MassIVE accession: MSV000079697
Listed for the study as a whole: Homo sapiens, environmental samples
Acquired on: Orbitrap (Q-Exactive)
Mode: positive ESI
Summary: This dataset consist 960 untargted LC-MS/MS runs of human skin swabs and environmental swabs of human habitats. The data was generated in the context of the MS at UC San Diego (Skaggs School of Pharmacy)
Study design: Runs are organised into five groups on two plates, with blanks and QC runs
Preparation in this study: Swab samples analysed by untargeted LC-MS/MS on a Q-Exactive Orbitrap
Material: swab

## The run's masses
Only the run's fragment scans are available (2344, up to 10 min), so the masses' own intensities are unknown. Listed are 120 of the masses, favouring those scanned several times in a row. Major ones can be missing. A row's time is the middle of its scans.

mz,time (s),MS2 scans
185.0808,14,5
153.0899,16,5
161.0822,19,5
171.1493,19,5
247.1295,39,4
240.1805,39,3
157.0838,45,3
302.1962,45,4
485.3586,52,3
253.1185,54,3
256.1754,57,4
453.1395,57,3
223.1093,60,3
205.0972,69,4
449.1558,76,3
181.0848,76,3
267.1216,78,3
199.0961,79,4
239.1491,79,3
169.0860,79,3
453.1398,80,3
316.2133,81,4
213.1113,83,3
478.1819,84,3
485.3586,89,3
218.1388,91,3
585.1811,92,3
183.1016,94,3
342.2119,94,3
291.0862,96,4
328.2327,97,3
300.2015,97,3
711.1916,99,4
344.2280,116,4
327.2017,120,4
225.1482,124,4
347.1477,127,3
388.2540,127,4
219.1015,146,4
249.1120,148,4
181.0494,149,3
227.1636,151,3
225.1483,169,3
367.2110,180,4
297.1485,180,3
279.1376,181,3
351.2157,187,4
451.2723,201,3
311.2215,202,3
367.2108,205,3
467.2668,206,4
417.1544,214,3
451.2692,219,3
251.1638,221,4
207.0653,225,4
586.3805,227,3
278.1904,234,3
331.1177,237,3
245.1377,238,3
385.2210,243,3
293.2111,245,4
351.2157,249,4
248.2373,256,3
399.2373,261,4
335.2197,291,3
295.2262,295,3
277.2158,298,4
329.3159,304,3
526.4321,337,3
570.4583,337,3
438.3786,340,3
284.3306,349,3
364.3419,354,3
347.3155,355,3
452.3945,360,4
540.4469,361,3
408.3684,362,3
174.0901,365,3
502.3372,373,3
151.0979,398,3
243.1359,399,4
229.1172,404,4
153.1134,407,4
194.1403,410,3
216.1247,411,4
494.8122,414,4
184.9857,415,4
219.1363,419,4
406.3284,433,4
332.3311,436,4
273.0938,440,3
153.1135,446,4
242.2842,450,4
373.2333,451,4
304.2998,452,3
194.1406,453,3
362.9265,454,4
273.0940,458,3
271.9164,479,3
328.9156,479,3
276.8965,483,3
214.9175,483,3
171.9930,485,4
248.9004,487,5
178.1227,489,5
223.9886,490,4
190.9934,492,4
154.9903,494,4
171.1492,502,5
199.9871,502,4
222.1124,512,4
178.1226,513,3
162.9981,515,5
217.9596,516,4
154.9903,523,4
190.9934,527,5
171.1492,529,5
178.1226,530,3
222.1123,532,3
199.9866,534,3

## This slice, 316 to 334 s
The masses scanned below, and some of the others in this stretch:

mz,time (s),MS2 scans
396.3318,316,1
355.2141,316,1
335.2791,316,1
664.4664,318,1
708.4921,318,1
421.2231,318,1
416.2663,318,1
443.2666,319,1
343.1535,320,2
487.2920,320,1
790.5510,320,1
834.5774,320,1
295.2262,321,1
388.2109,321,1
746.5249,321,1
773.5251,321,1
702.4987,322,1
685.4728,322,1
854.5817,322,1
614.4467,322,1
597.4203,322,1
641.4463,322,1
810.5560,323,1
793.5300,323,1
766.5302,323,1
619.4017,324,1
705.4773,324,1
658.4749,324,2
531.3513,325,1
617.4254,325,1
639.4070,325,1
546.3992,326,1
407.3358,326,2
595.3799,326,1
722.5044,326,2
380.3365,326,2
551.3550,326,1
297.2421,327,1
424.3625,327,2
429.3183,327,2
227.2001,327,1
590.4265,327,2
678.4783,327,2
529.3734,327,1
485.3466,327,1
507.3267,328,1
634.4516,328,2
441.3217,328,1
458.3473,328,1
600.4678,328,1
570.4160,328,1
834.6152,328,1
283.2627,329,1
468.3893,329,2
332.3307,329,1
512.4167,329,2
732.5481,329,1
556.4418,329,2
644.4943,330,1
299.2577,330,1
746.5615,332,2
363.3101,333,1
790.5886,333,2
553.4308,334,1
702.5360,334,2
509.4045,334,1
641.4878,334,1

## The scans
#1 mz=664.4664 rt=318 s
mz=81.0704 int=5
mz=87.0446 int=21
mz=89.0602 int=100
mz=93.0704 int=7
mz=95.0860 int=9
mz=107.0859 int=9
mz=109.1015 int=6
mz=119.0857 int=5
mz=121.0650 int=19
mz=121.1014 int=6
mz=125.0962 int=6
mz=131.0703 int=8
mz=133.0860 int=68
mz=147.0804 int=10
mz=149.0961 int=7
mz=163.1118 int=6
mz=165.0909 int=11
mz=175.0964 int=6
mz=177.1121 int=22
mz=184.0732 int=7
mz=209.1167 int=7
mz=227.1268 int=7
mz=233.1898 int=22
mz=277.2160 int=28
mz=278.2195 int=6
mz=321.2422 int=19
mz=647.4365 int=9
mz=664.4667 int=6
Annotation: Likely formula C34H62O11 ([M+NH4]+, ion C34H66NO11+). (p = 0.80).
Assigned peaks: 81.0704 C6H9+; 87.0446 C4H7O2+; 89.0602 C4H9O2+; 93.0704 C7H9+; 95.0860 C7H11+; 107.0859 C8H11+; 109.1015 C8H13+; 119.0857 C9H11+; 121.0650 C8H9O+; 121.1014 C9H13+; 125.0962 C8H13O+; 131.0703 C6H11O3+; 133.0860 C6H13O3+; 147.0804 C10H11O+; 149.0961 C10H13O+; 163.1118 C11H15O+; 165.0909 C10H13O2+; 175.0964 C8H15O4+; 177.1121 C8H17O4+; 209.1167 C12H17O3+; 227.1268 C12H19O4+; 233.1898 C16H25O+; 277.2160 C18H29O2+; 321.2422 C20H33O3+; 647.4365 C34H63O11+ (NH3 lost); 664.4667 C34H66NO11+ precursor
Possible structures for C34H62O11 [M+NH4]+ (probability): Oxtoxynol-10, CC(C)(C)CC(C)(C)c1ccc(OCCOCCOCCOCCOCCOCCOCCOCCOCCOCCO)cc1 0.28; CCCCCCCCc1ccc(OCCOCCOCCOCCOCCOCCOCCOCCOCCOCCO)cc1 0.10; other 0.62

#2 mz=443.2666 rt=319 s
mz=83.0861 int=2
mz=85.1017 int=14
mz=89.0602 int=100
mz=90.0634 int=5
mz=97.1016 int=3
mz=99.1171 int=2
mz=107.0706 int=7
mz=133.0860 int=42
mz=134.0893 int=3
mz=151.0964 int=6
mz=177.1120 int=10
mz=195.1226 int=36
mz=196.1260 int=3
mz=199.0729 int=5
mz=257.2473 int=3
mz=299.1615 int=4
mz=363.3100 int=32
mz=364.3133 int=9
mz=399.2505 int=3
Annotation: [M+H]+ of C20H42O8S; probably CCCCCCCCCCCCOCCOCCOCCOCCOS(=O)(=O)O or a near isomer. (p = 0.73).
Assigned peaks: 85.1017 C6H13+; 89.0602 C4H9O2+; 107.0706 C4H11O3+; 133.0860 C6H13O3+; 151.0964 C6H15O4+; 177.1120 C8H17O4+; 195.1226 C8H19O5+; 363.3100 C20H43O5+ (SO3 lost)

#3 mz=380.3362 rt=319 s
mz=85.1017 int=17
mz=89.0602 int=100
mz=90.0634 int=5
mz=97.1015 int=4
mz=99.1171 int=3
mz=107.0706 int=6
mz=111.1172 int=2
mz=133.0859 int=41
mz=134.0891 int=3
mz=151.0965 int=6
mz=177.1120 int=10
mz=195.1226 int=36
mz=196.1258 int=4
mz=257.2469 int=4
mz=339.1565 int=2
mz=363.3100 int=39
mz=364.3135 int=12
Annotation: [M+NH4]+ of C20H42O5; probably 3,6,9,12-Tetraoxatetracosan-1-ol, CCCCCCCCCCCCOCCOCCOCCOCCO or a near isomer. (p = 0.82). Class: Organooxygen compounds.
Assigned peaks: 85.1017 C6H13+; 107.0706 C4H11O3+; 151.0965 C6H15O4+; 195.1226 C8H19O5+; 363.3100 C20H43O5+ (NH3 lost)

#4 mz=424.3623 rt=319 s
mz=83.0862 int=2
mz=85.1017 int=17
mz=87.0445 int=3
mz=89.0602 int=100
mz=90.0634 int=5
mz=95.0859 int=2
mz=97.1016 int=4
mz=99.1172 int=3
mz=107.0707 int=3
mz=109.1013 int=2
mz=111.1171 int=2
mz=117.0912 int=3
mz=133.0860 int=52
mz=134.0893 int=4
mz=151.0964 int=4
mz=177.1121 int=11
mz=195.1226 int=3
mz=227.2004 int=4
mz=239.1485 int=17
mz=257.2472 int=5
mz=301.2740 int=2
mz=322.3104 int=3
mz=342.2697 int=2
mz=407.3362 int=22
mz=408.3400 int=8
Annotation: [M+NH4]+ of C22H46O6; probably Laureth-5, CCCCCCCCCCCCOCCOCCOCCOCCOCCO or a near isomer. (p = 0.73). Class: Organooxygen compounds.
Assigned peaks: 85.1017 C6H13+; 97.1016 C7H13+; 151.0964 C6H15O4+; 227.2004 C14H27O2+; 239.1485 C10H23O6+; 407.3362 C22H47O6+ (NH3 lost)

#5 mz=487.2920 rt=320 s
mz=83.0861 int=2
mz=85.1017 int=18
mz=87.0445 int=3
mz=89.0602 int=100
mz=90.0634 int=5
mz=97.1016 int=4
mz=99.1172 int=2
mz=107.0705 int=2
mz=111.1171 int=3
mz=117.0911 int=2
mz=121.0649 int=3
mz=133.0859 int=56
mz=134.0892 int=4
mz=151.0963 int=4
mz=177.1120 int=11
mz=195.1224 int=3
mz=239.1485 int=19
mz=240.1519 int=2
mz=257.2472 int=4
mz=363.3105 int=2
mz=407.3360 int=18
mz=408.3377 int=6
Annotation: [M+H]+ of C22H46O9S; a weak lead is C12-alkyl-5-ethoxy-sulfate, CCCCCCCCCCCCOCCOCCOCCOCCOCCOS(=O)(=O)O or something close to it. (p = 0.62).
Assigned peaks: 85.1017 C6H13+; 89.0602 C4H9O2+; 97.1016 C7H13+; 133.0859 C6H13O3+; 151.0963 C6H15O4+; 177.1120 C8H17O4+; 239.1485 C10H23O6+; 257.2472 C16H33O2+; 407.3360 C22H47O6+ (SO3 lost)

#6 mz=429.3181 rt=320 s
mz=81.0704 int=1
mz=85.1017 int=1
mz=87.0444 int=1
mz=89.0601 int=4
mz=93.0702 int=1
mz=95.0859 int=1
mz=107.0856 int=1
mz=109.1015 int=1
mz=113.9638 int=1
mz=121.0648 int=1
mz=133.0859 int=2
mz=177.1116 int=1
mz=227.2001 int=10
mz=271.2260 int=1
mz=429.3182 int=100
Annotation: Comes out with scan 4, and together they fit one molecule, C22H46O6, as [M+NH4]+ there and [M+Na]+ here. [M+Na]+ of C22H46O6; a weak lead is Laureth-5, CCCCCCCCCCCCOCCOCCOCCOCCOCCO or something close to it. This ion alone may not settle the call. (p = 0.50).
Assigned peaks: 81.0704 C6H9+; 85.1017 C6H13+; 87.0444 C4H7O2+; 93.0702 C7H9+; 95.0859 C7H11+; 107.0856 C8H11+; 109.1015 C8H13+; 121.0648 C8H9O+; 227.2001 C14H27O2+; 271.2260 C16H31O3+; 429.3182 C22H46NaO6+ precursor

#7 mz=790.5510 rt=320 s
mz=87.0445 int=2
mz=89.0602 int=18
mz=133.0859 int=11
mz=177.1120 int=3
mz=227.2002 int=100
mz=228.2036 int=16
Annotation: [M+NH4]+ of C38H76O15; probably CCCCCCCCCCCC(=O)OCCOCCOCCOCCOCCOCCOCCOCCOCCOCCOCCOCCOCCO or a near isomer. (p = 0.74). Class: Fatty Acyls.
Assigned peaks: 89.0602 C4H9O2+; 133.0859 C6H13O3+; 227.2002 C14H27O2+

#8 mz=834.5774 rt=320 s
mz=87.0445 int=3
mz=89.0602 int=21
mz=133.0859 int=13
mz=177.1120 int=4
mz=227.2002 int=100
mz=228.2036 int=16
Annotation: [M+NH4]+ of C40H80O16; probably CCCCCCCCCCCC(=O)OCCOCCOCCOCCOCCOCCOCCOCCOCCOCCOCCOCCOCCOCCO or a near isomer. (p = 0.75).
Assigned peaks: 89.0602 C4H9O2+; 133.0859 C6H13O3+; 227.2002 C14H27O2+

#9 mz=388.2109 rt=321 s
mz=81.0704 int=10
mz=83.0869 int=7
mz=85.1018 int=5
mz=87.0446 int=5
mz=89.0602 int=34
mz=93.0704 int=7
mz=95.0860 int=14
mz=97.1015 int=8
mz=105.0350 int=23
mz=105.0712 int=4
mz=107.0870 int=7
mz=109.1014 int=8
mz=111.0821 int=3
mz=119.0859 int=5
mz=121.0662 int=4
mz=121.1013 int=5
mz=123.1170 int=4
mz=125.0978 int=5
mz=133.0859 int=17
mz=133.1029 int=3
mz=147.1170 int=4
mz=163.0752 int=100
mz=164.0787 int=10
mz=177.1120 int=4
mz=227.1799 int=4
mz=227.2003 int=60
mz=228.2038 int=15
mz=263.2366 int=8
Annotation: Ion formula C22H30NO5+; adduct and structure open. A better scan would help confirm this. (p = 0.93).
Assigned peaks: 81.0704 C6H9+; 85.1018 C6H13+; 87.0446 C4H7O2+; 93.0704 C7H9+; 95.0860 C7H11+; 97.1015 C7H13+; 109.1014 C8H13+; 119.0859 C9H11+; 121.1013 C9H13+; 123.1170 C9H15+; 147.1170 C11H15+; 163.0752 C10H11O2+

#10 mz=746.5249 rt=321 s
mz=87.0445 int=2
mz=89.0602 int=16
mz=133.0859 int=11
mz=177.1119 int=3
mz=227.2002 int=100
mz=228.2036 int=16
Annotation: [M+NH4]+ of C36H72O14; probably CCCCCCCCCCCC(=O)OCCOCCOCCOCCOCCOCCOCCOCCOCCOCCOCCOCCO or a near isomer. (p = 0.71).
Assigned peaks: 89.0602 C4H9O2+; 133.0859 C6H13O3+; 227.2002 C14H27O2+

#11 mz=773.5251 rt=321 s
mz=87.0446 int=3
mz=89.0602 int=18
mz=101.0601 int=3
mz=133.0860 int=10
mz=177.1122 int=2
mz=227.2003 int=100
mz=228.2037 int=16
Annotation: Comes out with scan 7, and together they fit one molecule, C38H76O15, as [M+NH4]+ there and [M+H]+ here. [M+H]+ of C38H76O15; probably CCCCCCCCCCCC(=O)OCCOCCOCCOCCOCCOCCOCCOCCOCCOCCOCCOCCOCCO or a near isomer. (p = 0.73).
Assigned peaks: 89.0602 C4H9O2+; 133.0860 C6H13O3+; 227.2003 C14H27O2+

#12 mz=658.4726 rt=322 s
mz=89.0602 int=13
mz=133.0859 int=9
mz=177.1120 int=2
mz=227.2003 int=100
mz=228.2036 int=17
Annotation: [M+NH4]+ of C32H64O12; probably CCCCCCCCCCCC(=O)OCCOCCOCCOCCOCCOCCOCCOCCOCCOCCO or a near isomer. (p = 0.75).
Assigned peaks: 89.0602 C4H9O2+; 133.0859 C6H13O3+; 227.2003 C14H27O2+

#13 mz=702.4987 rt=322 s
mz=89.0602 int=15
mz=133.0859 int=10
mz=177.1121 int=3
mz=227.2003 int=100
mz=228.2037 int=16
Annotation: [M+NH4]+ of C34H68O13; probably CCCCCCCCCCCC(=O)OCCOCCOCCOCCOCCOCCOCCOCCOCCOCCOCCO or a near isomer. (p = 0.76). Class: Fatty Acyls.
Assigned peaks: 89.0602 C4H9O2+; 133.0859 C6H13O3+; 227.2003 C14H27O2+

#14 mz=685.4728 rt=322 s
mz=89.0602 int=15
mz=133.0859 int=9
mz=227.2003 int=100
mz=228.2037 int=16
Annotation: Appears at about the same time as scan 13, and together they fit one molecule, C34H68O13, as [M+NH4]+ there and [M+H]+ here. [M+H]+ of C34H68O13; probably CCCCCCCCCCCC(=O)OCCOCCOCCOCCOCCOCCOCCOCCOCCOCCOCCO or a near isomer. (p = 0.74). Class: Fatty Acyls.
Assigned peaks: 89.0602 C4H9O2+; 133.0859 C6H13O3+; 227.2003 C14H27O2+

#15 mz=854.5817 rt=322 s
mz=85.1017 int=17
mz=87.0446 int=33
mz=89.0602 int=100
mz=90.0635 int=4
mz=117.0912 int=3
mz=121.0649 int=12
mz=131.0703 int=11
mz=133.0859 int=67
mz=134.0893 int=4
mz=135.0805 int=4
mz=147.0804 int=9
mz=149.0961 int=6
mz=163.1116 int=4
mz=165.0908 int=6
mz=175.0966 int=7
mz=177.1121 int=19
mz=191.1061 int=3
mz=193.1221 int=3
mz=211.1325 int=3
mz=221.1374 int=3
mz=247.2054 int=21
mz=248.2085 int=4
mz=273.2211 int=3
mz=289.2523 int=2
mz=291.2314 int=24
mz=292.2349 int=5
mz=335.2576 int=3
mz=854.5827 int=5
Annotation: [M+NH4]+ of C43H80O15; a weak lead is CCCCCCCCCc1ccc(OCCOCCOCCOCCOCCOCCOCCOCCOCCOCCOCCOCCOCCOCCO)cc1 or something close to it. (p = 0.52).
Assigned peaks: 85.1017 C6H13+; 87.0446 C4H7O2+; 89.0602 C4H9O2+; 121.0649 C8H9O+; 131.0703 C6H11O3+; 133.0859 C6H13O3+; 147.0804 C10H11O+; 149.0961 C10H13O+; 165.0908 C10H13O2+; 175.0966 C8H15O4+; 177.1121 C8H17O4+; 247.2054 C17H27O+; 291.2314 C19H31O2+; 854.5827 C43H84NO15+ precursor
Possible structures for C43H80O15 [M+NH4]+ (probability): CCCCCCCCCc1ccc(OCCOCCOCCOCCOCCOCCOCCOCCOCCOCCOCCOCCOCCOCCO)cc1 0.33; CCC(C)CCC(CC)c1ccc(OCCOCCOCCOCCOCCOCCOCCOCCOCCOCCOCCOCCOCCOCCO)cc1 0.06; CCCCCCC(C)(C)c1ccc(OCCOCCOCCOCCOCCOCCOCCOCCOCCOCCOCCOCCOCCOCCO)cc1 0.04; other 0.57

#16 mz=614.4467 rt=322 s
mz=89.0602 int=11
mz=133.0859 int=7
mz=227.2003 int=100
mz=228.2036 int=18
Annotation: [M+NH4]+ of C30H60O11; a weak lead is CCCCCCCCCCCC(=O)OCCOCCOCCOCCOCCOCCOCCOCCOCCO or something close to it. (p = 0.61).
Assigned peaks: 89.0602 C4H9O2+; 133.0859 C6H13O3+; 227.2003 C14H27O2+

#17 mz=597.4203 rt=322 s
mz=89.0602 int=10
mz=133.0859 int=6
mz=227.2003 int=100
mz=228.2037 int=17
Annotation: Elutes with scan 16, and together they fit one molecule, C30H60O11, as [M+NH4]+ there and [M+H]+ here. [M+H]+ of C30H60O11; probably CCCCCCCCCCCC(=O)OCCOCCOCCOCCOCCOCCOCCOCCOCCO or a near isomer. (p = 0.70).
Assigned peaks: 89.0602 C4H9O2+; 133.0859 C6H13O3+; 227.2003 C14H27O2+

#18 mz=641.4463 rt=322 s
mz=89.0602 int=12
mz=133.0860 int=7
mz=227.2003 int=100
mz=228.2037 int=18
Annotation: Comes out with scan 12, and together they fit one molecule, C32H64O12, as [M+NH4]+ there and [M+H]+ here. [M+H]+ of C32H64O12; probably CCCCCCCCCCCC(=O)OCCOCCOCCOCCOCCOCCOCCOCCOCCOCCO or a near isomer. (p = 0.78). Class: Fatty Acyls.
Assigned peaks: 89.0602 C4H9O2+; 133.0860 C6H13O3+; 227.2003 C14H27O2+

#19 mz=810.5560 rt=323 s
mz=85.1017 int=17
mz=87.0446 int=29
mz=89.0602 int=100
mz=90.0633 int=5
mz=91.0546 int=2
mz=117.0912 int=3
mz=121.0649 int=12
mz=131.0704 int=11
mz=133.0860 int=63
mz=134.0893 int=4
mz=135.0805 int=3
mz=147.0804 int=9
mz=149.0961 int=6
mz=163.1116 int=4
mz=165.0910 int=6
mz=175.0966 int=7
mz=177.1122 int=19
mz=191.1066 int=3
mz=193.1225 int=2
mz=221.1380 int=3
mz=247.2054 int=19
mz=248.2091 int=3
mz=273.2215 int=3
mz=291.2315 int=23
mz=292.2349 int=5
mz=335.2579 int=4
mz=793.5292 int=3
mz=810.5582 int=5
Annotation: [M+NH4]+ of C41H76O14; a weak lead is CCCCCCCCCc1ccc(OCCOCCOCCOCCOCCOCCOCCOCCOCCOCCOCCOCCOCCO)cc1 or something close to it. (p = 0.52).
Assigned peaks: 85.1017 C6H13+; 87.0446 C4H7O2+; 89.0602 C4H9O2+; 121.0649 C8H9O+; 131.0704 C6H11O3+; 133.0860 C6H13O3+; 147.0804 C10H11O+; 149.0961 C10H13O+; 165.0910 C10H13O2+; 175.0966 C8H15O4+; 177.1122 C8H17O4+; 247.2054 C17H27O+; 291.2315 C19H31O2+; 335.2579 C21H35O3+; 810.5582 C41H80NO14+ precursor
Possible structures for C41H76O14 [M+NH4]+ (probability): CCCCCCCCCc1ccc(OCCOCCOCCOCCOCCOCCOCCOCCOCCOCCOCCOCCOCCO)cc1 0.23; CCCCCCC(C)(C)c1ccc(OCCOCCOCCOCCOCCOCCOCCOCCOCCOCCOCCOCCOCCO)cc1 0.05; CCC(C)CCC(CC)c1ccc(OCCOCCOCCOCCOCCOCCOCCOCCOCCOCCOCCOCCOCCO)cc1 0.05; CCCCCC(C)(CC)c1ccc(OCCOCCOCCOCCOCCOCCOCCOCCOCCOCCOCCOCCOCCO)cc1 0.03; other 0.64

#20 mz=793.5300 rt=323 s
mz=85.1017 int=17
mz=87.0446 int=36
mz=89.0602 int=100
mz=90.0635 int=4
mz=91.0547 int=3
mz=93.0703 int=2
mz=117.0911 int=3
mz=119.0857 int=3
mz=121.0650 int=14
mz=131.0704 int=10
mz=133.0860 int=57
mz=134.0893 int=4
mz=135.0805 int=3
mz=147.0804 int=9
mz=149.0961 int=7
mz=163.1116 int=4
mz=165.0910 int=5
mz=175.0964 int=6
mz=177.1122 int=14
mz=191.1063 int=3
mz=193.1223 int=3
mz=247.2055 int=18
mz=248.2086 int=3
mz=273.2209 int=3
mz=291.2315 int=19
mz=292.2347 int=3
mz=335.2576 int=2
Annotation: Appears at about the same time as scan 19, and the two masses fit one molecule, C41H76O14, as [M+NH4]+ there and [M+H]+ here. [M+H]+ of C41H76O14; a weak lead is CCCCCCCCCc1ccc(OCCOCCOCCOCCOCCOCCOCCOCCOCCOCCOCCOCCOCCO)cc1 or something close to it. (p = 0.52).
Assigned peaks: 85.1017 C6H13+; 87.0446 C4H7O2+; 89.0602 C4H9O2+; 121.0650 C8H9O+; 131.0704 C6H11O3+; 133.0860 C6H13O3+; 147.0804 C10H11O+; 149.0961 C10H13O+; 165.0910 C10H13O2+; 175.0964 C8H15O4+; 177.1122 C8H17O4+; 247.2055 C17H27O+; 291.2315 C19H31O2+
Possible structures for C41H76O14 [M+H]+ (probability): CCCCCCCCCc1ccc(OCCOCCOCCOCCOCCOCCOCCOCCOCCOCCOCCOCCOCCO)cc1 0.31; CCC(C)CCC(CC)c1ccc(OCCOCCOCCOCCOCCOCCOCCOCCOCCOCCOCCOCCOCCO)cc1 0.05; CCCCCCC(C)(C)c1ccc(OCCOCCOCCOCCOCCOCCOCCOCCOCCOCCOCCOCCOCCO)cc1 0.03; other 0.61

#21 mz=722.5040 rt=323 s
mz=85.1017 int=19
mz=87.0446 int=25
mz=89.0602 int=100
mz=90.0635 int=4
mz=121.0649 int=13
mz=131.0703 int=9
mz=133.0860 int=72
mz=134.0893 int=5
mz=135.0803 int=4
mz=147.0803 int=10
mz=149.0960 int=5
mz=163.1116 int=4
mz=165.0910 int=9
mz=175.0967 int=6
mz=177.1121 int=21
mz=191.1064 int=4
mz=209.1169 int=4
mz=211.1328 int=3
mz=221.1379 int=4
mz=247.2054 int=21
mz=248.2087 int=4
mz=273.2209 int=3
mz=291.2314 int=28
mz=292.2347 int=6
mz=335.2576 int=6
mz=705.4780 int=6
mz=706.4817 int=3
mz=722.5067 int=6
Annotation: [M+NH4]+ of C37H68O12; a weak lead is CCCCCCCCCc1ccc(OCCOCCOCCOCCOCCOCCOCCOCCOCCOCCOCCO)cc1 or something close to it. (p = 0.52).
Assigned peaks: 85.1017 C6H13+; 87.0446 C4H7O2+; 89.0602 C4H9O2+; 121.0649 C8H9O+; 131.0703 C6H11O3+; 133.0860 C6H13O3+; 147.0803 C10H11O+; 149.0960 C10H13O+; 165.0910 C10H13O2+; 175.0967 C8H15O4+; 177.1121 C8H17O4+; 247.2054 C17H27O+; 291.2314 C19H31O2+; 335.2576 C21H35O3+; 705.4780 C37H69O12+ (NH3 lost); 722.5067 C37H72NO12+ precursor
Possible structures for C37H68O12 [M+NH4]+ (probability): CCCCCCCCCc1ccc(OCCOCCOCCOCCOCCOCCOCCOCCOCCOCCOCCO)cc1 0.37; CCCCCCC(C)(C)c1ccc(OCCOCCOCCOCCOCCOCCOCCOCCOCCOCCOCCO)cc1 0.11; CCC(C)CCC(CC)c1ccc(OCCOCCOCCOCCOCCOCCOCCOCCOCCOCCOCCO)cc1 0.06; other 0.46

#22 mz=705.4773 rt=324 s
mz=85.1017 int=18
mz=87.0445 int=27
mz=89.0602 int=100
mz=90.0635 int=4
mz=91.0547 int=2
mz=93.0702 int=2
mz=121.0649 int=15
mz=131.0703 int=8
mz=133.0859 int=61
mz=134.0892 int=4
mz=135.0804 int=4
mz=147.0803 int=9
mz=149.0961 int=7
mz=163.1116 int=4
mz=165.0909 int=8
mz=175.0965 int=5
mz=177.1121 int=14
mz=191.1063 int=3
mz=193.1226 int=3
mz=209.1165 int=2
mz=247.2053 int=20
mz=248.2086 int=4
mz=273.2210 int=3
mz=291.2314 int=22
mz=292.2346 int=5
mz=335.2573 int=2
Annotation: Elutes with scan 21, and the two masses fit one molecule, C37H68O12, as [M+NH4]+ there and [M+H]+ here. [M+H]+ of C37H68O12; a weak lead is CCCCCCCCCc1ccc(OCCOCCOCCOCCOCCOCCOCCOCCOCCOCCOCCO)cc1 or something close to it. (p = 0.52).
Assigned peaks: 85.1017 C6H13+; 87.0445 C4H7O2+; 89.0602 C4H9O2+; 121.0649 C8H9O+; 131.0703 C6H11O3+; 133.0859 C6H13O3+; 147.0803 C10H11O+; 149.0961 C10H13O+; 165.0909 C10H13O2+; 175.0965 C8H15O4+; 177.1121 C8H17O4+; 247.2053 C17H27O+; 291.2314 C19H31O2+
Possible structures for C37H68O12 [M+H]+ (probability): CCCCCCCCCc1ccc(OCCOCCOCCOCCOCCOCCOCCOCCOCCOCCOCCO)cc1 0.38; CCCCCCC(C)(C)c1ccc(OCCOCCOCCOCCOCCOCCOCCOCCOCCOCCOCCO)cc1 0.04; CCC(C)CCC(CC)c1ccc(OCCOCCOCCOCCOCCOCCOCCOCCOCCOCCOCCO)cc1 0.03; other 0.55

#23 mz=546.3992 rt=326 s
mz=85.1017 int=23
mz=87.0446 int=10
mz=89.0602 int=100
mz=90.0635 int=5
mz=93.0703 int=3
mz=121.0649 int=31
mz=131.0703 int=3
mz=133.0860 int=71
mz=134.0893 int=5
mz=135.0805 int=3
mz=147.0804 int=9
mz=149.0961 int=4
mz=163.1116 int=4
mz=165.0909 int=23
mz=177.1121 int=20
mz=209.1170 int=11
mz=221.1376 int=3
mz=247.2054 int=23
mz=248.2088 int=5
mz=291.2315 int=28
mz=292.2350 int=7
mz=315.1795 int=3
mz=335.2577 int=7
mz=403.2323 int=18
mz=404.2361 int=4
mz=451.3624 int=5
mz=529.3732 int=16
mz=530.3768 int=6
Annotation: [M+NH4]+ of C29H52O8; a weak lead is CCCCCCCCCc1ccc(OCCOCCOCCOCCOCCOCCOCCO)cc1 or something close to it. (p = 0.52).
Assigned peaks: 85.1017 C6H13+; 87.0446 C4H7O2+; 121.0649 C8H9O+; 147.0804 C10H11O+; 149.0961 C10H13O+; 165.0909 C10H13O2+; 209.1170 C12H17O3+; 247.2054 C17H27O+; 291.2315 C19H31O2+; 403.2323 C20H35O8+; 451.3624 C24H51O7+ (C5H5NO lost); 529.3732 C29H53O8+ (NH3 lost)
Possible structures for C29H52O8 [M+NH4]+ (probability): CCCCCCCCCc1ccc(OCCOCCOCCOCCOCCOCCOCCO)cc1 0.22; CCCCCCC(C)(C)c1ccc(OCCOCCOCCOCCOCCOCCOCCO)cc1 0.18; other 0.60

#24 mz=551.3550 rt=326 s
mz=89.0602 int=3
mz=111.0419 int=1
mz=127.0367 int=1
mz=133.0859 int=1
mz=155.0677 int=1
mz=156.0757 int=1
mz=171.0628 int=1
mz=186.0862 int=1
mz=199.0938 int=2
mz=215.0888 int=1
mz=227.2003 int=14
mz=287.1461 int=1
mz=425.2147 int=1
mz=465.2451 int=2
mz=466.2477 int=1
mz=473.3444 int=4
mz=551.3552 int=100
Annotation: Elutes with scan 23, and together they fit one molecule, C29H52O8, as [M+NH4]+ there and [M+Na]+ here. That would make the ion C29H52NaO8+.
Assigned peaks: 111.0419 C4H8NaO2+; 127.0367 C4H8NaO3+; 155.0677 C6H12NaO3+; 171.0628 C6H12NaO4+; 199.0938 C8H16NaO4+; 215.0888 C8H16NaO5+; 227.2003 C14H27O2+; 287.1461 C12H24NaO6+; 425.2147 C20H34NaO8+; 465.2451 C23H38NaO8+ (C6H14 lost); 551.3552 C29H52NaO8+ precursor
Possible structures for C29H52O8 [M+Na]+ (probability): CCCCCCC(C)(C)c1ccc(OCCOCCOCCOCCOCCOCCOCCO)cc1 0.49; CCC(C)(C)CC(C)(C)c1ccc(OCCOCCOCCOCCOCCOCCOCCO)cc1 (in silico) 0.04; other 0.47

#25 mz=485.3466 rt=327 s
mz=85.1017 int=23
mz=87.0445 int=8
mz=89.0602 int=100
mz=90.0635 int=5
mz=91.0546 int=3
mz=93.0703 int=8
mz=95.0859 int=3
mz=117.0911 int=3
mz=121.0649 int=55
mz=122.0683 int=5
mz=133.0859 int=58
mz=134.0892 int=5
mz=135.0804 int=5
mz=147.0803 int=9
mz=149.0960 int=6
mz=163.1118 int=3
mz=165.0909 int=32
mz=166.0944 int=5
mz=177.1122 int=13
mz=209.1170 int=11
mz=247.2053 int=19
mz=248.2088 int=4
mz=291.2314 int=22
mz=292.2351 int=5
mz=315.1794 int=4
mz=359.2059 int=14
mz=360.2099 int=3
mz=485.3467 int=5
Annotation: [M+H]+ of C27H48O7; a weak lead is CCCCCCCCCc1ccc(OCCOCCOCCOCCOCCOCCO)cc1 or something close to it. (p = 0.51).
Assigned peaks: 85.1017 C6H13+; 87.0445 C4H7O2+; 93.0703 C7H9+; 121.0649 C8H9O+; 135.0804 C9H11O+; 147.0803 C10H11O+; 149.0960 C10H13O+; 165.0909 C10H13O2+; 209.1170 C12H17O3+; 247.2053 C17H27O+; 291.2314 C19H31O2+; 315.1794 C16H27O6+; 359.2059 C18H31O7+; 485.3467 C27H49O7+ precursor
Possible structures for C27H48O7 [M+H]+ (probability): CCCCCCCCCc1ccc(OCCOCCOCCOCCOCCOCCO)cc1 0.12; CCCCCCC(C)(C)c1ccc(OCCOCCOCCOCCOCCOCCO)cc1 0.12; other 0.76

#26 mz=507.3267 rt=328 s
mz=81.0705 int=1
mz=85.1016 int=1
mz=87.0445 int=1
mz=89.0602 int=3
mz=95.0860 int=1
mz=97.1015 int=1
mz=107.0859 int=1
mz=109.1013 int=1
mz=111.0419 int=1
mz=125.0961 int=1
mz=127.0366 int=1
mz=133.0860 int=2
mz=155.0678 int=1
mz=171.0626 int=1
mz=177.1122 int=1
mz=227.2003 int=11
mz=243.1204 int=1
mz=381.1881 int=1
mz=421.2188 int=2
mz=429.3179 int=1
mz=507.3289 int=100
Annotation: Appears at about the same time as scan 25, and together they fit one molecule, C27H48O7, as [M+H]+ there and [M+Na]+ here. That would make the ion C27H48NaO7+.
Assigned peaks: 81.0705 C6H9+; 85.1016 C6H13+; 87.0445 C4H7O2+; 95.0860 C7H11+; 97.1015 C7H13+; 107.0859 C8H11+; 109.1013 C8H13+; 111.0419 C4H8NaO2+; 125.0961 C8H13O+; 127.0366 C4H8NaO3+; 155.0678 C6H12NaO3+; 171.0626 C6H12NaO4+; 227.2003 C14H27O2+; 243.1204 C10H20NaO5+; 381.1881 C18H30NaO7+; 421.2188 C21H34NaO7+ (C6H14 lost); 507.3289 C27H48NaO7+ precursor

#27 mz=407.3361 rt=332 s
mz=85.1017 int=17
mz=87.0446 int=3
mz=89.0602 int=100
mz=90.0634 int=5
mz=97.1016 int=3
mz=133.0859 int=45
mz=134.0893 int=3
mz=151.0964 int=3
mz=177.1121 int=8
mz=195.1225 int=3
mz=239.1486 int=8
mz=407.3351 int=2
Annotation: This mass peaks at the same time as that of scan 4, and the two masses fit one molecule, C22H46O6, as [M+NH4]+ there and [M+H]+ here. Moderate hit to Laureth-5, C(CCCCCCC)CCCCOCCOCCOCCOCCOCCO; C22H46O6 as [M+H]+. The formula is firmer than the structure. Chain, branch and double-bond positions are not determined.
Assigned peaks: 85.1017 C6H13+; 97.1016 C7H13+; 151.0964 C6H15O4+; 195.1225 C8H19O5+; 239.1486 C10H23O6+; 407.3351 C22H47O6+ precursor

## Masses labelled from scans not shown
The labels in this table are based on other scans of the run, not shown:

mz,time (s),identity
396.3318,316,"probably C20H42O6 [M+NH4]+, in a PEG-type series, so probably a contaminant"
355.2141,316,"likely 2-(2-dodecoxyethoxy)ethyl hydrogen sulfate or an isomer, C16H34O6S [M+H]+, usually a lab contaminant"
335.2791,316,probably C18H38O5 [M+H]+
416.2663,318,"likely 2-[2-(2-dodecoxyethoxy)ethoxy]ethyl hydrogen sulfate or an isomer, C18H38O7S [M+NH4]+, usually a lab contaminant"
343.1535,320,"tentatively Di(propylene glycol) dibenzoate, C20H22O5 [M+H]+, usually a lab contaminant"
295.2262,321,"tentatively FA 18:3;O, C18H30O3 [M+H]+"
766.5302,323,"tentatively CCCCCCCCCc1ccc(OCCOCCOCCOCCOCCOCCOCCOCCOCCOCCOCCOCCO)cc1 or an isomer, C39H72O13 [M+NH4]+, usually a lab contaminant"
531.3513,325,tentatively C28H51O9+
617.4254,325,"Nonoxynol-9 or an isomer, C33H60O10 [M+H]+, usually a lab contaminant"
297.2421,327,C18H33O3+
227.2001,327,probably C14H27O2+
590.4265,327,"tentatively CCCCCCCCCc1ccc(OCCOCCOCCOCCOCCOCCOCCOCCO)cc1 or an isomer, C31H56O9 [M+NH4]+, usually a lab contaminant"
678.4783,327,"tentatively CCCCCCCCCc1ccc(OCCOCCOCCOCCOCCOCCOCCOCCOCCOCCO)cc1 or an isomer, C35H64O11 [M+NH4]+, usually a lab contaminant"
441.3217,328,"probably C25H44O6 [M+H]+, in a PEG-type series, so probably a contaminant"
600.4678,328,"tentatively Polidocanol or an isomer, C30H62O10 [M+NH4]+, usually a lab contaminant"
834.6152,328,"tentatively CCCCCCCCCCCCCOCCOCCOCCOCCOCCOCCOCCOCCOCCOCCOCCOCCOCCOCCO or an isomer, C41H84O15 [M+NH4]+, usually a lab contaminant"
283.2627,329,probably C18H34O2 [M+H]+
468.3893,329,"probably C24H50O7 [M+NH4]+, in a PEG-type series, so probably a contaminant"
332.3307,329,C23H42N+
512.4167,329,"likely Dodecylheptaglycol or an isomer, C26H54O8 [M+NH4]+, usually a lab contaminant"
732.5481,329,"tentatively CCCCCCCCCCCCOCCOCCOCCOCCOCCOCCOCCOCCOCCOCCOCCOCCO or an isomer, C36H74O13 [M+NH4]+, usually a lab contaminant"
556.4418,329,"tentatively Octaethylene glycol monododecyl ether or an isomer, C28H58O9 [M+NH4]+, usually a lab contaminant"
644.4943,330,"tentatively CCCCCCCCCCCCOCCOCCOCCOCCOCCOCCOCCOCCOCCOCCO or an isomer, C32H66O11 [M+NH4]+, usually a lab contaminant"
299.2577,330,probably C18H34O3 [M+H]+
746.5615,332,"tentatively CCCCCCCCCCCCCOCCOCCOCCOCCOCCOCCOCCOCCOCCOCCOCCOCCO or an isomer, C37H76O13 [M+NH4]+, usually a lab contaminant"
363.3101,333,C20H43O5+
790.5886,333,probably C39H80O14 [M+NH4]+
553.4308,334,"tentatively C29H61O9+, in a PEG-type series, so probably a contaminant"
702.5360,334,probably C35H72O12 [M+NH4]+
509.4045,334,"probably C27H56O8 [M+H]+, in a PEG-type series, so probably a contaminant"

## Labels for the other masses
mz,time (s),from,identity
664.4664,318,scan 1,probably C34H62O11 [M+NH4]+
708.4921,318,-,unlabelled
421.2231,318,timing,"probably [M+Na]+ of the molecule that gives 416.2663 (C18H38O7S), usually a lab contaminant"
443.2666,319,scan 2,"likely CCCCCCCCCCCCOCCOCCOCCOCCOS(=O)(=O)O or an isomer, C20H42O8S [M+H]+, usually a lab contaminant"
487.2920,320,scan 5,"tentatively C12-alkyl-5-ethoxy-sulfate or an isomer, C22H46O9S [M+H]+, usually a lab contaminant"
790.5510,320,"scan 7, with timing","probably [M+NH4]+ of the molecule that gives 773.5251 (C38H76O15), usually a lab contaminant"
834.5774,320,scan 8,"likely CCCCCCCCCCCC(=O)OCCOCCOCCOCCOCCOCCOCCOCCOCCOCCOCCOCCOCCOCCO or an isomer, C40H80O16 [M+NH4]+, usually a lab contaminant"
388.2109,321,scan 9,probably C22H30NO5+
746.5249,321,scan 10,"likely CCCCCCCCCCCC(=O)OCCOCCOCCOCCOCCOCCOCCOCCOCCOCCOCCOCCO or an isomer, C36H72O14 [M+NH4]+, usually a lab contaminant"
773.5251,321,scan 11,"likely CCCCCCCCCCCC(=O)OCCOCCOCCOCCOCCOCCOCCOCCOCCOCCOCCOCCOCCO or an isomer, C38H76O15 [M+H]+, usually a lab contaminant"
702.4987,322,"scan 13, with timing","probably [M+NH4]+ of the molecule that gives 685.4728 (C34H68O13), usually a lab contaminant"
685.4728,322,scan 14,"likely CCCCCCCCCCCC(=O)OCCOCCOCCOCCOCCOCCOCCOCCOCCOCCOCCO or an isomer, C34H68O13 [M+H]+, usually a lab contaminant"
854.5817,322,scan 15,"tentatively CCCCCCCCCc1ccc(OCCOCCOCCOCCOCCOCCOCCOCCOCCOCCOCCOCCOCCOCCO)cc1 or an isomer, C43H80O15 [M+NH4]+, usually a lab contaminant"
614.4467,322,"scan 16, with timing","probably [M+NH4]+ of the molecule that gives 597.4203 (likely CCCCCCCCCCCC(=O)OCCOCCOCCOCCOCCOCCOCCOCCOCCO or an isomer), usually a lab contaminant"
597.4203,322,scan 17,"likely CCCCCCCCCCCC(=O)OCCOCCOCCOCCOCCOCCOCCOCCOCCO or an isomer, C30H60O11 [M+H]+, usually a lab contaminant"
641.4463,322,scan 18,"likely CCCCCCCCCCCC(=O)OCCOCCOCCOCCOCCOCCOCCOCCOCCOCCO or an isomer, C32H64O12 [M+H]+, usually a lab contaminant"
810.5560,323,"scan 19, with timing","probably [M+NH4]+ of the molecule that gives 793.5300 (C41H76O14), usually a lab contaminant"
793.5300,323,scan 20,"tentatively CCCCCCCCCc1ccc(OCCOCCOCCOCCOCCOCCOCCOCCOCCOCCOCCOCCOCCO)cc1 or an isomer, C41H76O14 [M+H]+, usually a lab contaminant"
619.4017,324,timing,"probably [M+Na]+ of the molecule that gives 597.4203 (likely CCCCCCCCCCCC(=O)OCCOCCOCCOCCOCCOCCOCCOCCOCCO or an isomer), usually a lab contaminant"
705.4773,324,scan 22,"tentatively CCCCCCCCCc1ccc(OCCOCCOCCOCCOCCOCCOCCOCCOCCOCCOCCO)cc1 or an isomer, C37H68O12 [M+H]+, usually a lab contaminant"
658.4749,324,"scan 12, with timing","probably [M+NH4]+ of the molecule that gives 641.4463 (C32H64O12), usually a lab contaminant"
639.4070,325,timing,"probably [M+Na]+ of the molecule that gives 617.4254 (Nonoxynol-9 or an isomer), usually a lab contaminant"
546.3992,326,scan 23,"tentatively CCCCCCCCCc1ccc(OCCOCCOCCOCCOCCOCCOCCO)cc1 or an isomer, C29H52O8 [M+NH4]+, usually a lab contaminant"
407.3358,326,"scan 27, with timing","probably [M+H]+ of the molecule that gives 424.3625 (likely Laureth-5 or an isomer), usually a lab contaminant"
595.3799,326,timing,"probably [M+Na]+ of the molecule that gives 590.4265 (tentatively CCCCCCCCCc1ccc(OCCOCCOCCOCCOCCOCCOCCOCCO)cc1 or an isomer), usually a lab contaminant"
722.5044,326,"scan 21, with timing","probably [M+NH4]+ of the molecule that gives 705.4773 (C37H68O12), usually a lab contaminant"
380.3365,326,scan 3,"likely 3,6,9,12-Tetraoxatetracosan-1-ol or an isomer, C20H42O5 [M+NH4]+, usually a lab contaminant"
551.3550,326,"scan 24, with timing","probably [M+Na]+ of the molecule that gives 546.3992 (tentatively CCCCCCCCCc1ccc(OCCOCCOCCOCCOCCOCCOCCO)cc1 or an isomer), usually a lab contaminant"
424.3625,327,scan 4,"likely Laureth-5 or an isomer, C22H46O6 [M+NH4]+, usually a lab contaminant"
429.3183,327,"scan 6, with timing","probably [M+Na]+ of the molecule that gives 424.3625 (likely Laureth-5 or an isomer), usually a lab contaminant"
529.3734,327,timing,"probably [M+H]+ of the molecule that gives 546.3992 (tentatively CCCCCCCCCc1ccc(OCCOCCOCCOCCOCCOCCOCCO)cc1 or an isomer), usually a lab contaminant"
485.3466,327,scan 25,"tentatively CCCCCCCCCc1ccc(OCCOCCOCCOCCOCCOCCO)cc1 or an isomer, C27H48O7 [M+H]+, usually a lab contaminant"
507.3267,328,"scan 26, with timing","probably [M+Na]+ of the molecule that gives 485.3466 (tentatively CCCCCCCCCc1ccc(OCCOCCOCCOCCOCCOCCO)cc1 or an isomer), usually a lab contaminant"
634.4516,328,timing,"probably [M+NH4]+ of the molecule that gives 617.4254 (Nonoxynol-9 or an isomer), usually a lab contaminant"
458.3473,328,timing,"probably [M+NH4]+ of the molecule that gives 441.3217 (C25H44O6), in a PEG-type series, so probably a contaminant"
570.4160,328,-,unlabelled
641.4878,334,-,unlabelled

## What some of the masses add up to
- At 318 s, 2 masses probably come from one molecule, likely 2-[2-(2-dodecoxyethoxy)ethoxy]ethyl hydrogen sulfate or an isomer (C18H38O7S), usually a lab contaminant: 416.2663 [M+NH4]+ and 421.2231 [M+Na]+.
- At 321 s, 2 masses probably come from one molecule, likely CCCCCCCCCCCC(=O)OCCOCCOCCOCCOCCOCCOCCOCCOCCOCCOCCOCCOCCO or an isomer (C38H76O15), usually a lab contaminant: 773.5251 [M+H]+ and 790.5510 [M+NH4]+.
- At 322 s, 2 masses probably come from one molecule, likely CCCCCCCCCCCC(=O)OCCOCCOCCOCCOCCOCCOCCOCCOCCOCCOCCO or an isomer (C34H68O13), usually a lab contaminant: 685.4728 [M+H]+ and 702.4987 [M+NH4]+.
- At 322 s, 3 masses probably come from one molecule, likely CCCCCCCCCCCC(=O)OCCOCCOCCOCCOCCOCCOCCOCCOCCO or an isomer (C30H60O11), usually a lab contaminant: 597.4203 [M+H]+, 619.4017 [M+Na]+ and 614.4467 [M+NH4]+.
- At 322 s, 2 masses probably come from one molecule, likely CCCCCCCCCCCC(=O)OCCOCCOCCOCCOCCOCCOCCOCCOCCOCCO or an isomer (C32H64O12), usually a lab contaminant: 641.4463 [M+H]+ and 658.4749 [M+NH4]+.
- At 323 s, 2 masses probably come from one molecule, tentatively CCCCCCCCCc1ccc(OCCOCCOCCOCCOCCOCCOCCOCCOCCOCCOCCOCCOCCO)cc1 or an isomer (C41H76O14), usually a lab contaminant: 793.5300 [M+H]+ and 810.5560 [M+NH4]+.
- At 324 s, 2 masses probably come from one molecule, tentatively CCCCCCCCCc1ccc(OCCOCCOCCOCCOCCOCCOCCOCCOCCOCCOCCO)cc1 or an isomer (C37H68O12), usually a lab contaminant: 705.4773 [M+H]+ and 722.5044 [M+NH4]+.
- At 325 s, 3 masses probably come from one molecule, Nonoxynol-9 or an isomer (C33H60O10), usually a lab contaminant: 617.4254 [M+H]+, 639.4070 [M+Na]+ and 634.4516 [M+NH4]+.
- At 326 s, 3 masses probably come from one molecule, tentatively CCCCCCCCCc1ccc(OCCOCCOCCOCCOCCOCCOCCO)cc1 or an isomer (C29H52O8), usually a lab contaminant: 546.3992 [M+NH4]+, 529.3734 [M+H]+ and 551.3550 [M+Na]+.
- At 327 s, 3 masses probably come from one molecule, likely Laureth-5 or an isomer (C22H46O6), usually a lab contaminant: 424.3625 [M+NH4]+, 407.3358 [M+H]+ and 429.3183 [M+Na]+.
- At 327 s, 2 masses probably come from one molecule, tentatively CCCCCCCCCc1ccc(OCCOCCOCCOCCOCCOCCOCCOCCO)cc1 or an isomer (C31H56O9), usually a lab contaminant: 590.4265 [M+NH4]+ and 595.3799 [M+Na]+.
- At 327 s, 2 masses probably come from one molecule, tentatively CCCCCCCCCc1ccc(OCCOCCOCCOCCOCCOCCO)cc1 or an isomer (C27H48O7), usually a lab contaminant: 485.3466 [M+H]+ and 507.3267 [M+Na]+.
- At 328 s, 2 masses probably come from one molecule, C25H44O6, in a PEG-type series, so probably a contaminant: 441.3217 [M+H]+ and 458.3473 [M+NH4]+.